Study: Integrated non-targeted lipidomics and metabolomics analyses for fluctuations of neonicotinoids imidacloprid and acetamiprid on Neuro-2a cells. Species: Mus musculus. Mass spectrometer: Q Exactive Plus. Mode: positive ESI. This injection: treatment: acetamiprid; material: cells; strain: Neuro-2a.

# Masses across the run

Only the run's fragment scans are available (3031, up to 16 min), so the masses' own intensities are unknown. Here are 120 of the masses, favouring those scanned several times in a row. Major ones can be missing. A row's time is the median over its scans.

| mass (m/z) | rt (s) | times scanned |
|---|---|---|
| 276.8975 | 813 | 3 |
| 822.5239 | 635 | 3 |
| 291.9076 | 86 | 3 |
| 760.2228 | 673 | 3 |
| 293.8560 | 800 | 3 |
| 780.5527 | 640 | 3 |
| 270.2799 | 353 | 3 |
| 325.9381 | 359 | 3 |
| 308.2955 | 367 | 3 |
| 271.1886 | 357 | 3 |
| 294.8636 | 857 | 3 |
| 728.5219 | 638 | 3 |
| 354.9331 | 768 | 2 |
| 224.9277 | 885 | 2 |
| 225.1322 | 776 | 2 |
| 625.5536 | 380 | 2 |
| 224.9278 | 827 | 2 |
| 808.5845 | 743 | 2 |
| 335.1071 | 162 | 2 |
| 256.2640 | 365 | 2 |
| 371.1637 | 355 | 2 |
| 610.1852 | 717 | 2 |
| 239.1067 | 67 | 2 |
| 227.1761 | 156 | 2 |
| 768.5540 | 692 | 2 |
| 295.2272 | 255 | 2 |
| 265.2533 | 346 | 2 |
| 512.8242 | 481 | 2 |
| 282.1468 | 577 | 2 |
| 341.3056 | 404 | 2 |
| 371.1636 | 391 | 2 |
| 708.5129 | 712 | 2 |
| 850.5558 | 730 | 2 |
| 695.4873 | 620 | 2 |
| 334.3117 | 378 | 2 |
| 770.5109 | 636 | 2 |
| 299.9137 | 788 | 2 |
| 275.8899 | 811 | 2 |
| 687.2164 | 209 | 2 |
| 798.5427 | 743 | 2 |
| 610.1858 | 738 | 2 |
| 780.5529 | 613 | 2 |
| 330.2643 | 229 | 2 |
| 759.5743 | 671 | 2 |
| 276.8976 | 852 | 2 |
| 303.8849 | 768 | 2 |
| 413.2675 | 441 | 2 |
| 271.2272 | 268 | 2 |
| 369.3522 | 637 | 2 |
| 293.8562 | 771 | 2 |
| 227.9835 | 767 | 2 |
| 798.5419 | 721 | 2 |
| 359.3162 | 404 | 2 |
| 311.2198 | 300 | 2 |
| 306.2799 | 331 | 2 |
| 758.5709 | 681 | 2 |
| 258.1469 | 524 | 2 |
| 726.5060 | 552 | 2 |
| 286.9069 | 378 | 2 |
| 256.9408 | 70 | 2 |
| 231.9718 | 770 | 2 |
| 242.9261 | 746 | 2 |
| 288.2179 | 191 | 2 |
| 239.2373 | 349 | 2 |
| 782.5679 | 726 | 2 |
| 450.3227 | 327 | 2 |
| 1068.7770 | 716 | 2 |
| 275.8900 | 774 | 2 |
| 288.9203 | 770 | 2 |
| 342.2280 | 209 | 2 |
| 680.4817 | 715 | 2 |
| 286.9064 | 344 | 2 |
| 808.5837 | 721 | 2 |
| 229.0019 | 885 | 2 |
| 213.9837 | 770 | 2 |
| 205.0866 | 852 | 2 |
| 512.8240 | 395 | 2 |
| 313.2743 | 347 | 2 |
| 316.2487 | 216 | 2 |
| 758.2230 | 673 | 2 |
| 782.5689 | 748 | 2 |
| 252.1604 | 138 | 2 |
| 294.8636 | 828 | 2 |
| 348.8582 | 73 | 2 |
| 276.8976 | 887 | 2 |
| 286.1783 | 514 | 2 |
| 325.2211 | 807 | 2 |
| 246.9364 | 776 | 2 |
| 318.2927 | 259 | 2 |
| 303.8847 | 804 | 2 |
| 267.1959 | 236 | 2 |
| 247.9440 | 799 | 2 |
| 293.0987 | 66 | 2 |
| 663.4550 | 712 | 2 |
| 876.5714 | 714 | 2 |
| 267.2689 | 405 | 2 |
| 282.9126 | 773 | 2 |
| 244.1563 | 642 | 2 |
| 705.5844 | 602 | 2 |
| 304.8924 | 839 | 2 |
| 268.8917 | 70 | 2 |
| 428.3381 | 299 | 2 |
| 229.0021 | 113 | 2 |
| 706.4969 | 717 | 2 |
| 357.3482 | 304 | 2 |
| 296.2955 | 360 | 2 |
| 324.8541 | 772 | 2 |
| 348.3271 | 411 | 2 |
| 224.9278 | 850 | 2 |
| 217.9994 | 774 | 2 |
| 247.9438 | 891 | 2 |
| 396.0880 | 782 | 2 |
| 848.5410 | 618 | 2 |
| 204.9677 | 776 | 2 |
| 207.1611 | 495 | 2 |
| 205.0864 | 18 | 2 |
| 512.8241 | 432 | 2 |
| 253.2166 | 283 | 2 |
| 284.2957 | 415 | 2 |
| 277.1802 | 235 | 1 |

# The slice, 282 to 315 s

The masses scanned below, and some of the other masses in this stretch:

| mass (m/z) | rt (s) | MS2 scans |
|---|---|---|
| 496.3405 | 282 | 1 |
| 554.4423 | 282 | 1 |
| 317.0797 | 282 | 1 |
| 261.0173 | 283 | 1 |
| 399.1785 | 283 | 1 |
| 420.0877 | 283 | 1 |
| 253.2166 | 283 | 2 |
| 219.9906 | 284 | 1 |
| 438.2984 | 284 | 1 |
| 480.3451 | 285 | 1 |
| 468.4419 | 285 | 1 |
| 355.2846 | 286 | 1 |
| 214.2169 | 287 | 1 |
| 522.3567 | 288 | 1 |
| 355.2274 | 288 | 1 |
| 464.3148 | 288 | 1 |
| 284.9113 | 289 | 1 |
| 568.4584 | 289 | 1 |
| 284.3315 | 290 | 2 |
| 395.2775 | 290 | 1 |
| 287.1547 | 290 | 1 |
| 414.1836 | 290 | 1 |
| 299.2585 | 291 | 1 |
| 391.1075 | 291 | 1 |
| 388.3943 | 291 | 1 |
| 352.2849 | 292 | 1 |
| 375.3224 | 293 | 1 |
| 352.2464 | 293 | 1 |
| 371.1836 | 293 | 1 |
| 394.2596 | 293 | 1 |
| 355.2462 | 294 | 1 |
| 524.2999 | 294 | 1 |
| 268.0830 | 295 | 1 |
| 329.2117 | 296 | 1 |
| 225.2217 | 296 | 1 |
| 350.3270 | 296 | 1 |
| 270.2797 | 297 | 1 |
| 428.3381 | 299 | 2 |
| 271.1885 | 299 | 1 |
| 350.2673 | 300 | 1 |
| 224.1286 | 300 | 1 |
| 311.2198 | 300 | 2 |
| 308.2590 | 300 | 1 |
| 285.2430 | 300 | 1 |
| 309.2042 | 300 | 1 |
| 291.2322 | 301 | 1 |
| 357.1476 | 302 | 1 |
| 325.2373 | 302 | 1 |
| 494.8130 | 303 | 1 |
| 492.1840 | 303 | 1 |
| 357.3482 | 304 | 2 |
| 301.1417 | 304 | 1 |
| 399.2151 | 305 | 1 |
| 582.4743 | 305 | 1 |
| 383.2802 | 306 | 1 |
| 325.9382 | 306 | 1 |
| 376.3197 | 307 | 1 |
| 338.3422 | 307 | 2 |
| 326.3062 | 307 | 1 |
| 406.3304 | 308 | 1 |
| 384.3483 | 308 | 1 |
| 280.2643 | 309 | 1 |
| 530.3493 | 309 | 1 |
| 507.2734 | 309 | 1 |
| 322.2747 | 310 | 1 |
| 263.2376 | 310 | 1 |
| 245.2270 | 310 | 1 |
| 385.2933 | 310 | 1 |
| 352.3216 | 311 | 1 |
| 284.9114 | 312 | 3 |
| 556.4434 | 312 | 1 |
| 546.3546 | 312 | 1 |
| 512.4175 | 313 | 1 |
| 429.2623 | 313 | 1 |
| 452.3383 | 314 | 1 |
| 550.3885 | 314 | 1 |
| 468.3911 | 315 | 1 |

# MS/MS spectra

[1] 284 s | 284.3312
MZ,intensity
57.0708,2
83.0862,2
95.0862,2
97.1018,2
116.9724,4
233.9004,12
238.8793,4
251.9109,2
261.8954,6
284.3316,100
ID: Reads as inorganic or metal-containing ion. This scan alone may not settle the call.

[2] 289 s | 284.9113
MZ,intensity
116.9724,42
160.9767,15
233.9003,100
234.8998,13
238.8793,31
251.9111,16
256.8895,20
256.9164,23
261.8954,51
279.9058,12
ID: Reads as inorganic or metal-containing ion.

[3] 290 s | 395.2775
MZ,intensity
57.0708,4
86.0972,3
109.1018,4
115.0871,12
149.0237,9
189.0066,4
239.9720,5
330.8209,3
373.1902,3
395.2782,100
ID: Small ions: 115.0871 C5H11N2O+, 109.1018 C8H13+, 86.0972 C5H12N+.

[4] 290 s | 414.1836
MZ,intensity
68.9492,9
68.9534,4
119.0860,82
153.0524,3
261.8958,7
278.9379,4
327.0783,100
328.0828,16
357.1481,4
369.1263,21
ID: Neutral losses: C2H7N to 369.1263. Small ions: 119.0860 C9H11+.

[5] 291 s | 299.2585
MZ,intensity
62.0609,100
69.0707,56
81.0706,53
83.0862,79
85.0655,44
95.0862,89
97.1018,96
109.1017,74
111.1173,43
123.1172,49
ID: Likely formula C18H34O3 ([M+H]+, ion C18H35O3+).
Peaks:
- 69.0707 C5H9+
- 81.0706 C6H9+
- 83.0862 C6H11+
- 85.0655 C5H9O+
- 95.0862 C7H11+
- 97.1018 C7H13+
- 109.1017 C8H13+
- 111.1173 C8H15+
- 123.1172 C9H15+
Possible structures for C18H34O3 [M+H]+ (probability):
- 9-Oxooctadecanoic acid, CCCCCCCCCC(=O)CCCCCCCC(=O)O (0.46)
- 10-Oxooctadecanoic acid, CCCCCCCCC(=O)CCCCCCCCC(=O)O (0.05)
- FA 18:1+1O, CCCCCCCCC1OC1CCCCCCCC(=O)O (0.04)
- not listed (0.45)

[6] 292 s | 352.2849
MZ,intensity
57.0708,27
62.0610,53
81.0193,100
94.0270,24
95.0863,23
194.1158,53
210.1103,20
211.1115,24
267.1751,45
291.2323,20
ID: Likely formula C21H37NO3 ([M+H]+, ion C21H38NO3+).

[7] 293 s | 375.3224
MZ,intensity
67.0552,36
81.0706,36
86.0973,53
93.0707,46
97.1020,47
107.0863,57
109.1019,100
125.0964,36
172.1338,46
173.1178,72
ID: Tentative formulas, best first: C20H43N2O4+ 0.63. Under C20H43N2O4+: fragments: 173.1178 C9H17O3+, 172.1338 C9H18NO2+, 125.0964 C8H13O+, 109.1019 C8H13+, 107.0863 C8H11+, 97.1020 C7H13+, 93.0707 C7H9+, 86.0973 C5H12N+, 81.0706 C6H9+, 67.0552 C5H7+.

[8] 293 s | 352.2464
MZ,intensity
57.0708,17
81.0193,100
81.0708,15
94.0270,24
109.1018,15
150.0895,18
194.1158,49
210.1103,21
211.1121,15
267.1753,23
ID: Small ions: 109.1018 C8H13+, 81.0708 C6H9+, 57.0708 C4H9+.

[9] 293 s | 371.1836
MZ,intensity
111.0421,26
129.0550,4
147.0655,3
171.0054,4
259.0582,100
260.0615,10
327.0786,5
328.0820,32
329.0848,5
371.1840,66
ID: Best ion formula, uncertain: C20H28NaO5+.
Peaks:
- 111.0421 C4H8NaO2+
- 259.0582 C12H12NaO5+
- 371.1840 C20H28NaO5+ precursor

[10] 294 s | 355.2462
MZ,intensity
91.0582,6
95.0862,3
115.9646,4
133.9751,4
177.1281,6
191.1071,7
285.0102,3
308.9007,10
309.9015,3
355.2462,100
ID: Small ions: 95.0862 C7H11+.

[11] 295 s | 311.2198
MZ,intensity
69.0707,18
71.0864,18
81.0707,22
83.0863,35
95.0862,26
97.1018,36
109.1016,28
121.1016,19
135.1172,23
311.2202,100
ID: Best ion formula, uncertain: C16H32NaO4+.
Peaks:
- 69.0707 C5H9+
- 71.0864 C5H11+
- 81.0707 C6H9+
- 83.0863 C6H11+
- 95.0862 C7H11+
- 97.1018 C7H13+
- 109.1016 C8H13+
- 121.1016 C9H13+
- 135.1172 C10H15+
- 311.2202 C16H32NaO4+ precursor

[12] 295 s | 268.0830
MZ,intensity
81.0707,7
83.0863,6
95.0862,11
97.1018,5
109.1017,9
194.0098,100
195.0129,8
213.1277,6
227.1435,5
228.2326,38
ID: Small ions: 109.1017 C8H13+, 95.0862 C7H11+, 83.0863 C6H11+, 81.0707 C6H9+.

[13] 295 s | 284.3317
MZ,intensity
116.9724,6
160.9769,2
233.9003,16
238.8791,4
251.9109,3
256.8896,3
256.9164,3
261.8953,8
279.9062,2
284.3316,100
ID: Reads as inorganic or metal-containing ion.

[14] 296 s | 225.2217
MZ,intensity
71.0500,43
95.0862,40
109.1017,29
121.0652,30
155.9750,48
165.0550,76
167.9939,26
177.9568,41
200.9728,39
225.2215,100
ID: Likely formula C15H28O ([M+H]+, ion C15H29O+).

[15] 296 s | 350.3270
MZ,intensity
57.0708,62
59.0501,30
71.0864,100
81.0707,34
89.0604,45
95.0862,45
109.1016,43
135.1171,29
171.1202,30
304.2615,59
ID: Best ion formula, uncertain: C19H44NO4+. This spectrum alone may not be enough to confirm it.
Peaks:
- 57.0708 C4H9+
- 59.0501 C3H7O+
- 71.0864 C5H11+
- 81.0707 C6H9+
- 95.0862 C7H11+
- 109.1016 C8H13+
- 135.1171 C10H15+
Possible structures for C19H40O4 [M+NH4]+ (probability):
- 2-[2-(2-tridecoxyethoxy)ethoxy]ethanol, CCCCCCCCCCCCCOCCOCCOCCO (0.20)
- 2-[2-(2-tridecan-2-yloxyethoxy)ethoxy]ethanol, CCCCCCCCCCCC(C)OCCOCCOCCO (0.03)
- not listed (0.77)

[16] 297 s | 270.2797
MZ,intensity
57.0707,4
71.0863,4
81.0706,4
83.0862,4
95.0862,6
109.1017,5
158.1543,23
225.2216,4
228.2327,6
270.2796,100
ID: Composition C17H36NO+; not identified further.
Peaks:
- 57.0707 C4H9+
- 71.0863 C5H11+
- 81.0706 C6H9+
- 83.0862 C6H11+
- 95.0862 C7H11+
- 109.1017 C8H13+
- 158.1543 C9H20NO+
- 225.2216 C15H29O+
- 228.2327 C14H30NO+
- 270.2796 C17H36NO+ precursor

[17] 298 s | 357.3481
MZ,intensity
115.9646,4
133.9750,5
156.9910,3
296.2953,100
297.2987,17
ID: Best ion formula, uncertain: C21H45N2O2+.
Peaks:
- 296.2953 C19H38NO+
Possible structures for C21H44N2O2 [M+H]+ (probability):
- 3-(hexadecanoylamino)-N,N-dimethylpropan-1-amine oxide, CCCCCCCCCCCCCCCC(=O)NCCC[N+](C)(C)[O-] (0.43)
- not listed (0.57)

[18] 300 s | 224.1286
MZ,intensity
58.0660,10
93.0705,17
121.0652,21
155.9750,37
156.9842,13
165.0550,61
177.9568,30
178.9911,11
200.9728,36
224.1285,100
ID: Best ion formula, uncertain: C12H18NO3+.

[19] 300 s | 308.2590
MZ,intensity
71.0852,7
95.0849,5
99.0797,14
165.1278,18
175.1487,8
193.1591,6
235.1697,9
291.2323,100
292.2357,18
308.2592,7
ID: Composition C19H34NO2+; not identified further.
Peaks:
- 71.0852 C5H11+
- 165.1278 C11H17O+
- 175.1487 C13H19+
- 193.1591 C13H21O+
- 235.1697 C15H23O2+
- 291.2323 C19H31O2+
- 308.2592 C19H34NO2+ precursor

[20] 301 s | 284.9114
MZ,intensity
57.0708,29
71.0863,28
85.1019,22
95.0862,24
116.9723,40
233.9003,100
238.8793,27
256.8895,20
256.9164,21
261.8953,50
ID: Reads as inorganic or metal-containing ion.

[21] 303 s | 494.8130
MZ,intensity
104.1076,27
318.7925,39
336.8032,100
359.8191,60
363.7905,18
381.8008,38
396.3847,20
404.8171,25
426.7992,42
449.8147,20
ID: Reads as inorganic or metal-containing ion.

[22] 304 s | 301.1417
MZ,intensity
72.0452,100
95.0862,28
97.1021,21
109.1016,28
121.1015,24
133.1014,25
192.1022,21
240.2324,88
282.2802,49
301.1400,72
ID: Small ions: 133.1014 C10H13+, 121.1015 C9H13+, 109.1016 C8H13+, 97.1021 C7H13+, 95.0862 C7H11+, 72.0452 C3H6NO+.

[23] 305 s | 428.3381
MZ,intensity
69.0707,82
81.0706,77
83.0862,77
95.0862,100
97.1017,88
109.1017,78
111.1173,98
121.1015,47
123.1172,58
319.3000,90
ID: Composition C24H46NO5+; not identified further.
Peaks:
- 69.0707 C5H9+
- 81.0706 C6H9+
- 83.0862 C6H11+
- 95.0862 C7H11+
- 97.1017 C7H13+
- 109.1017 C8H13+
- 111.1173 C8H15+
- 121.1015 C9H13+
- 123.1172 C9H15+
- 319.3000 C22H39O+

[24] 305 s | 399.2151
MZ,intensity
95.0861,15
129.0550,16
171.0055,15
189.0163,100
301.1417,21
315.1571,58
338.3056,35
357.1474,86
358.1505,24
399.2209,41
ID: Small ions: 129.0550 C6H9O3+, 95.0861 C7H11+.

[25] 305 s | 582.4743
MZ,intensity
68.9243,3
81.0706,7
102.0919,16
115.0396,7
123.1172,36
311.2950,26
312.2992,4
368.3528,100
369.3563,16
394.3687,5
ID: Composition C34H64NO6+; not identified further.
Peaks:
- 81.0706 C6H9+
- 102.0919 C5H12NO+
- 115.0396 C5H7O3+
- 123.1172 C9H15+
- 311.2950 C20H39O2+
- 368.3528 C23H46NO2+
- 394.3687 C25H48NO2+

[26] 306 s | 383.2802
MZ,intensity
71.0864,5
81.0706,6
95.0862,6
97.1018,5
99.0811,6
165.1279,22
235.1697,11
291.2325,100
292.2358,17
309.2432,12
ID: Likely formula C22H38O5 ([M+H]+, ion C22H39O5+).
Peaks:
- 71.0864 C5H11+
- 81.0706 C6H9+
- 95.0862 C7H11+
- 97.1018 C7H13+
- 99.0811 C6H11O+
- 165.1279 C11H17O+
- 235.1697 C15H23O2+
- 291.2325 C19H31O2+
- 309.2432 C19H33O3+
Possible structures for C22H38O5 [M+H]+ (probability):
- CCCCCc1cc(C)c(CCCCCCCCC(=O)OCC(O)CO)o1 (in silico) (0.08)
- CCCCc1oc(CCCCCCCCC(=O)OCC(O)CO)c(C)c1C (in silico) (0.04)
- not listed (0.88)

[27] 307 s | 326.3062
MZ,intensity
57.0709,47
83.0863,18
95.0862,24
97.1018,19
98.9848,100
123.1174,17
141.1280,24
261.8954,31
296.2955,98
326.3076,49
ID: Composition C20H40NO2+; not identified further.
Peaks:
- 57.0709 C4H9+
- 83.0863 C6H11+
- 95.0862 C7H11+
- 97.1018 C7H13+
- 123.1174 C9H15+
- 141.1280 C9H17O+
- 296.2955 C19H38NO+
- 326.3076 C20H40NO2+ precursor

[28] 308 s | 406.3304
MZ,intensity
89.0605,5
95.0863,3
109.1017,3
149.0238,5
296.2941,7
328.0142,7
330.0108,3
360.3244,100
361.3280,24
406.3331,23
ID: Composition C23H45NNaO3+; not identified further. Another ion of the same compound would help confirm this.
Peaks:
- 360.3244 C22H43NNaO+
- 406.3331 C23H45NNaO3+ precursor

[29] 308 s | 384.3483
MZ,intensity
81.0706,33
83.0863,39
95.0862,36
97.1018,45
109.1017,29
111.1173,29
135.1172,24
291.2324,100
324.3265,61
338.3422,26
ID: Composition C23H46NO3+; not identified further.
Peaks:
- 81.0706 C6H9+
- 83.0863 C6H11+
- 95.0862 C7H11+
- 97.1018 C7H13+
- 109.1017 C8H13+
- 111.1173 C8H15+
- 135.1172 C10H15+
- 324.3265 C21H42NO+
- 338.3422 C22H44NO+

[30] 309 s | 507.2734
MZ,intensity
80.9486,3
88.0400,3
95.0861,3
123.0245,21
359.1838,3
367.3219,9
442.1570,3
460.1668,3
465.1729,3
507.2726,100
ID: Small ions: 95.0861 C7H11+, 88.0400 C3H6NO2+.

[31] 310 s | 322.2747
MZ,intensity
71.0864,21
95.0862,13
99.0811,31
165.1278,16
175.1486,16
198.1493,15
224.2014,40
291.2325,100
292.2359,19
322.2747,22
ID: Likely formula C20H35NO2 ([M+H]+, ion C20H36NO2+). Likely class: Fatty Acyls.
Peaks:
- 71.0864 C5H11+
- 95.0862 C7H11+
- 99.0811 C6H11O+
- 165.1278 C11H17O+
- 175.1486 C13H19+
- 198.1493 C11H20NO2+
- 224.2014 C14H26NO+
- 291.2325 C19H31O2+
- 322.2747 C20H36NO2+ precursor
Possible structures for C20H35NO2 [M+H]+ (probability):
- CCCCCc1cc(C)c(CCCCCCCCC(=O)NC)o1 (in silico) (0.10)
- not listed (0.90)

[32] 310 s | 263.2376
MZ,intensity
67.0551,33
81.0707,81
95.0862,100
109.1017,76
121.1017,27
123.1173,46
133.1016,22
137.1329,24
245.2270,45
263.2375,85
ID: Composition C18H31O+; not identified further. Likely class: Fatty Acyls.
Peaks:
- 67.0551 C5H7+
- 81.0707 C6H9+
- 95.0862 C7H11+
- 109.1017 C8H13+
- 121.1017 C9H13+
- 123.1173 C9H15+
- 133.1016 C10H13+
- 137.1329 C10H17+
- 245.2270 C18H29+
- 263.2375 C18H31O+ precursor

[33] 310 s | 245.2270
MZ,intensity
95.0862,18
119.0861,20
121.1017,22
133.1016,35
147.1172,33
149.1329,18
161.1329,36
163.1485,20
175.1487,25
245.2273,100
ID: Composition C18H29+; not identified further.
Peaks:
- 95.0862 C7H11+
- 119.0861 C9H11+
- 121.1017 C9H13+
- 133.1016 C10H13+
- 147.1172 C11H15+
- 149.1329 C11H17+
- 161.1329 C12H17+
- 163.1485 C12H19+
- 175.1487 C13H19+
- 245.2273 C18H29+ precursor

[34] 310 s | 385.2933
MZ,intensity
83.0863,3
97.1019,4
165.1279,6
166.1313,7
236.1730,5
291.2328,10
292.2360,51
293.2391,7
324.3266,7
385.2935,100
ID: Composition C20H42NaO5+; not identified further. Another ion of the same compound would help confirm this.

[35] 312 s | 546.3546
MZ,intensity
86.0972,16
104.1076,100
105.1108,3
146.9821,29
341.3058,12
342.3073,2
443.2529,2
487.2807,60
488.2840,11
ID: Likely formula C26H54NO7P ([M+Na]+, ion C26H54NNaO7P+).
Peaks:
- 86.0972 C5H12N+
- 104.1076 C5H14NO+
- 146.9821 C2H5NaO4P+
- 341.3058 C21H41O3+
- 487.2807 C23H45NaO7P+

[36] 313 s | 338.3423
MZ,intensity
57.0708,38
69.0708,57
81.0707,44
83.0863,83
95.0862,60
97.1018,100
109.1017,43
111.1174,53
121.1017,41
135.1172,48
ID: Composition C22H44NO+; not identified further. Likely class: Fatty Acyls.
Peaks:
- 57.0708 C4H9+
- 69.0708 C5H9+
- 81.0707 C6H9+
- 83.0863 C6H11+
- 95.0862 C7H11+
- 97.1018 C7H13+
- 109.1017 C8H13+
- 111.1174 C8H15+
- 121.1017 C9H13+
- 135.1172 C10H15+

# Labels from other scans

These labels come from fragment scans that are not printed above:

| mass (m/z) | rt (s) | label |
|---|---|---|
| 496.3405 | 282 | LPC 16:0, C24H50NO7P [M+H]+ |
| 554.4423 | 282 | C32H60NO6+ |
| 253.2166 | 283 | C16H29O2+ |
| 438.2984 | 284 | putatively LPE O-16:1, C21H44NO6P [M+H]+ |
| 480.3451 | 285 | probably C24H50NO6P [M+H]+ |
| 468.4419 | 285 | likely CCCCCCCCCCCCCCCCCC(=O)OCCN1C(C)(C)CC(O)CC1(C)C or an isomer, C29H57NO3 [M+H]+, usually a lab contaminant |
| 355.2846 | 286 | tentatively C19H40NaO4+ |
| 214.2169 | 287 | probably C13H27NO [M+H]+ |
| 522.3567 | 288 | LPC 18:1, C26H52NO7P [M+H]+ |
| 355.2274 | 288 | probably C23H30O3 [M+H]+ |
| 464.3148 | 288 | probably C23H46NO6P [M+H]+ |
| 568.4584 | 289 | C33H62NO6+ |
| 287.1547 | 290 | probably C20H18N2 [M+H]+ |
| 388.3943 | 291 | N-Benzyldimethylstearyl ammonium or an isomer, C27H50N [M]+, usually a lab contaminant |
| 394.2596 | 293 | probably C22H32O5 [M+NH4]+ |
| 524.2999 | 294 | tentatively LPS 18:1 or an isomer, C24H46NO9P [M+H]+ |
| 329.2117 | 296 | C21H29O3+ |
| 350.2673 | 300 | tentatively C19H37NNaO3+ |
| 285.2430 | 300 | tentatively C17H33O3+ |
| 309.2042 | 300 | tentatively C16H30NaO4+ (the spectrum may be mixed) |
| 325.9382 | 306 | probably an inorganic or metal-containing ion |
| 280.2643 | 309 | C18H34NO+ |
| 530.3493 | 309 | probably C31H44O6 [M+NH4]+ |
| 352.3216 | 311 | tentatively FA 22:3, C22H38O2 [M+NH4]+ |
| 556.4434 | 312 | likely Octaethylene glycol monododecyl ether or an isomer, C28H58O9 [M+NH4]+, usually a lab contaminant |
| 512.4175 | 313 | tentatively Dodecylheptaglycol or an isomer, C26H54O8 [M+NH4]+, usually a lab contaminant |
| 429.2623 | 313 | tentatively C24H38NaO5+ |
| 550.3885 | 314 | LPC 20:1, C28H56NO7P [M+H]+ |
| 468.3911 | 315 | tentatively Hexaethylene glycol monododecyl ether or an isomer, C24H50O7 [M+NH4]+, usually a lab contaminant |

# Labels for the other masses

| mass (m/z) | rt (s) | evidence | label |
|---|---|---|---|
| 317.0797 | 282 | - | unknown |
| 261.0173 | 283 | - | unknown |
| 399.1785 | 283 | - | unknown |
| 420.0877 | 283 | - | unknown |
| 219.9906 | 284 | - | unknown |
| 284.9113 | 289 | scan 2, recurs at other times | probably an inorganic or metal-containing ion (perhaps background, or a peak's tail) |
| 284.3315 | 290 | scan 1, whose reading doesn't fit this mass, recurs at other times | unknown (perhaps background, or a peak's tail) |
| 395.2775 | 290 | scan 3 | unknown |
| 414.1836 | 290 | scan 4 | unknown |
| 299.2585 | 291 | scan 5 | probably C18H34O3 [M+H]+ |
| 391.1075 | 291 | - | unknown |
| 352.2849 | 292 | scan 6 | probably C21H37NO3 [M+H]+ |
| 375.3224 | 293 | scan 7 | unknown |
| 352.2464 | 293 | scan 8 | unknown |
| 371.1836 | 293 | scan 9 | tentatively C20H28NaO5+ |
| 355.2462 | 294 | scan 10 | unknown |
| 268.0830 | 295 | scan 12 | unknown |
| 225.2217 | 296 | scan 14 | probably C15H28O [M+H]+ |
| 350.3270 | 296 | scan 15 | tentatively C19H44NO4+ |
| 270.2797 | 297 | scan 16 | C17H36NO+ |
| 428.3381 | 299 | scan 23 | C24H46NO5+ |
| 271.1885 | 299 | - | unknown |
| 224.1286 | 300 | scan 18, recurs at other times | tentatively C12H18NO3+ (perhaps background, or a peak's tail) |
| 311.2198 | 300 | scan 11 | tentatively C16H32NaO4+ |
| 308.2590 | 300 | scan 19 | C19H34NO2+ |
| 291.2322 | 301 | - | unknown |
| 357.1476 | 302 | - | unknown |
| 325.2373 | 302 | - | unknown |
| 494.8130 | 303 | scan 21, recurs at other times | probably an inorganic or metal-containing ion (perhaps background, or a peak's tail) |
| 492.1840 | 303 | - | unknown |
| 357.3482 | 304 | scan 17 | tentatively C21H45N2O2+ |
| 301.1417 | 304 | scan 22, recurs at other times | unknown (perhaps background, or a peak's tail) |
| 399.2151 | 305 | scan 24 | unknown |
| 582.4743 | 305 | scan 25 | C34H64NO6+ |
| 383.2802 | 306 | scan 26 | probably C22H38O5 [M+H]+ |
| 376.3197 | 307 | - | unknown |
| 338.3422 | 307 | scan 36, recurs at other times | C22H44NO+ (perhaps background, or a peak's tail) |
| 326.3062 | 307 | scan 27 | C20H40NO2+ |
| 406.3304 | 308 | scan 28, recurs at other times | probably C23H45NNaO3+ (perhaps background, or a peak's tail) |
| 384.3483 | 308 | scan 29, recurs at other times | C23H46NO3+ (perhaps background, or a peak's tail) |
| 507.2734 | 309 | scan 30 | unknown |
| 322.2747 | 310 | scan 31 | probably C20H35NO2 [M+H]+ |
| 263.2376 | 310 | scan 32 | C18H31O+ |
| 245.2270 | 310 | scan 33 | C18H29+ |
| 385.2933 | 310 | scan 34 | probably C20H42NaO5+ |
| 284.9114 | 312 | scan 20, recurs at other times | probably an inorganic or metal-containing ion (perhaps background, or a peak's tail) |
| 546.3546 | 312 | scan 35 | probably C26H54NO7P [M+Na]+ |
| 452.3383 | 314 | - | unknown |